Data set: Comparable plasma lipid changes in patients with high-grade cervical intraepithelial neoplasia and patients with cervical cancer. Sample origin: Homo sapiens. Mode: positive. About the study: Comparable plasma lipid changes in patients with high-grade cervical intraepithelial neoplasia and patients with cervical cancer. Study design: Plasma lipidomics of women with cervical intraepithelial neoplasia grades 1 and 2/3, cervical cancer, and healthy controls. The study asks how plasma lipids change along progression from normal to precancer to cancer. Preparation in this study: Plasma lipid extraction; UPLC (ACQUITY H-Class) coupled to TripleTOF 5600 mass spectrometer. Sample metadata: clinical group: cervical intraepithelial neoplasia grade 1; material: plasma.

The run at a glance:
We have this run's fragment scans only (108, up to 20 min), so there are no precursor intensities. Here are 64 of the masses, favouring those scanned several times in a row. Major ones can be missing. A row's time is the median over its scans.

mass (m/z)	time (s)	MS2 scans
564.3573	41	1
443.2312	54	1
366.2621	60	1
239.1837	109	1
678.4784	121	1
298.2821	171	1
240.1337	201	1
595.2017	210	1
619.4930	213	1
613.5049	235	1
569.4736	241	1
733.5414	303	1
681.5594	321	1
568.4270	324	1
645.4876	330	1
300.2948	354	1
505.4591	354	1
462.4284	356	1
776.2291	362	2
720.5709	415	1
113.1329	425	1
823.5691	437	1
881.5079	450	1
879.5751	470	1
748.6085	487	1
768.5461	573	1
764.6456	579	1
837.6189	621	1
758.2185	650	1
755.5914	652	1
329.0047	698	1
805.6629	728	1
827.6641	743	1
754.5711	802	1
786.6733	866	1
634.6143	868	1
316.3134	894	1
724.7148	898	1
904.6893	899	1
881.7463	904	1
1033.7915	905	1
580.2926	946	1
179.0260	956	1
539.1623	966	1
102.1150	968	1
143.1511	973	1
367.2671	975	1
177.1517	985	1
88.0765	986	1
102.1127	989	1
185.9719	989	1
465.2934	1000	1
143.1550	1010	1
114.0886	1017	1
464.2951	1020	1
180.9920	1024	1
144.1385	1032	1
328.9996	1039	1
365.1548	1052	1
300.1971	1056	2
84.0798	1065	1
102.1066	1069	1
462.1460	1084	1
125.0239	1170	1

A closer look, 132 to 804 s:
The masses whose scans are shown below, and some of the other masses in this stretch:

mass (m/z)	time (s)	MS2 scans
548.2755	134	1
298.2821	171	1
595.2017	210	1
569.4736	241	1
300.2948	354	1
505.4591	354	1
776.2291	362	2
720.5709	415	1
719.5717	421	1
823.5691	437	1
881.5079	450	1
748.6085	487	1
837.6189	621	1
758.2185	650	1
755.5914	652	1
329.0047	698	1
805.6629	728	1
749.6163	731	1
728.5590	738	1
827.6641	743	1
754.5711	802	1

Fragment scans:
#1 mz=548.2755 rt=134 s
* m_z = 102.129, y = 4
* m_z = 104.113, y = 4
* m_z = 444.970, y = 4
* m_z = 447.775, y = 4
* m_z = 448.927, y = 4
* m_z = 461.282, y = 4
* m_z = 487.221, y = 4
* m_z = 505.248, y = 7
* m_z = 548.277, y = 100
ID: Ion formula probably C27H44NNaO7P+. Another ion of the same compound would help confirm this.

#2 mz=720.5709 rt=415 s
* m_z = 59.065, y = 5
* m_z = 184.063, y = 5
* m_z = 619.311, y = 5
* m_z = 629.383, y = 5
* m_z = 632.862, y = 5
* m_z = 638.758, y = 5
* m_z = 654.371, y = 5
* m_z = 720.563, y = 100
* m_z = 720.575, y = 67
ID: Ion formula probably C39H80N2O7P+. The selected precursor is its M+1 isotope peak.

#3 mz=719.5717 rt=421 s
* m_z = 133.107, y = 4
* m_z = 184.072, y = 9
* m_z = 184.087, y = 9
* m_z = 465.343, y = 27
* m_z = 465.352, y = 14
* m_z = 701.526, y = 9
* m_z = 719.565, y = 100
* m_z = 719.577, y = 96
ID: Ion formula probably C39H80N2O7P+. This scan alone may not settle the call. Estimated probability 0.72.
Annotated peaks: 719.577: C39H80N2O7P+ (precursor); 719.565: C39H80N2O7P+ (precursor); 465.343: C23H50N2O5P+; 184.072: C5H15NO4P+

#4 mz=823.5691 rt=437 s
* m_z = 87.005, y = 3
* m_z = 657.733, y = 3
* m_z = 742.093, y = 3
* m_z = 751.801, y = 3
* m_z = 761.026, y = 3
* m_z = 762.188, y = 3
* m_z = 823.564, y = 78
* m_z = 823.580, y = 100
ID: Ion formula probably C46H81NO9P+. The selected precursor is its M+1 isotope peak.

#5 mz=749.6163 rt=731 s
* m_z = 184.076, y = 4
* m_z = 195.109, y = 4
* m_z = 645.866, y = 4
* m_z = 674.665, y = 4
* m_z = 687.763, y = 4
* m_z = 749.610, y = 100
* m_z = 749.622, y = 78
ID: Probably PC O-33:1, C41H82NO7P, as [M+NH4]+.

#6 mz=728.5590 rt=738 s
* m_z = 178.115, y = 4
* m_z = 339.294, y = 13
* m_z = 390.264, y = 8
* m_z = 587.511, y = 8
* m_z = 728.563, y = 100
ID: Probably PE O-36:3, C41H78NO7P, as [M+H]+. Estimated probability 0.85.
Annotated peaks: 728.563: C41H79NO7P+ (precursor); 390.264: C23H36NO4+

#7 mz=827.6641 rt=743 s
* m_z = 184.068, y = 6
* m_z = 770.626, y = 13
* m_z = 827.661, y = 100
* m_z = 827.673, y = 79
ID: Ion formula probably C47H92N2O7P+. This scan alone may not settle the call. Estimated probability 0.80.

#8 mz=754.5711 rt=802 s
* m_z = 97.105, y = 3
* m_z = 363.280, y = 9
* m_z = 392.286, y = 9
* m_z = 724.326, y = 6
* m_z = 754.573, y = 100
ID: Ion formula probably C43H81NO7P+. Estimated probability 0.74.

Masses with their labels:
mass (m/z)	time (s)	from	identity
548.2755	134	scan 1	tentatively C27H44NNaO7P+
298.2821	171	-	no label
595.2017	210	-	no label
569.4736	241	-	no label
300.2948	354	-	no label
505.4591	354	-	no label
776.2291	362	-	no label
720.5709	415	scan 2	perhaps an isotope peak of C39H80N2O7P+
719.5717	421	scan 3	tentatively C39H80N2O7P+
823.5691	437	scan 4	perhaps an isotope peak of C46H81NO9P+
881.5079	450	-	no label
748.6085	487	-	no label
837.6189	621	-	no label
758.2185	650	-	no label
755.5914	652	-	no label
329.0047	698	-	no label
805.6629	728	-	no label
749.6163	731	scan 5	likely PC O-33:1, C41H82NO7P [M+NH4]+
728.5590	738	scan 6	likely PE O-36:3, C41H78NO7P [M+H]+
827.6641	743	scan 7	tentatively C47H92N2O7P+
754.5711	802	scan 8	tentatively C43H81NO7P+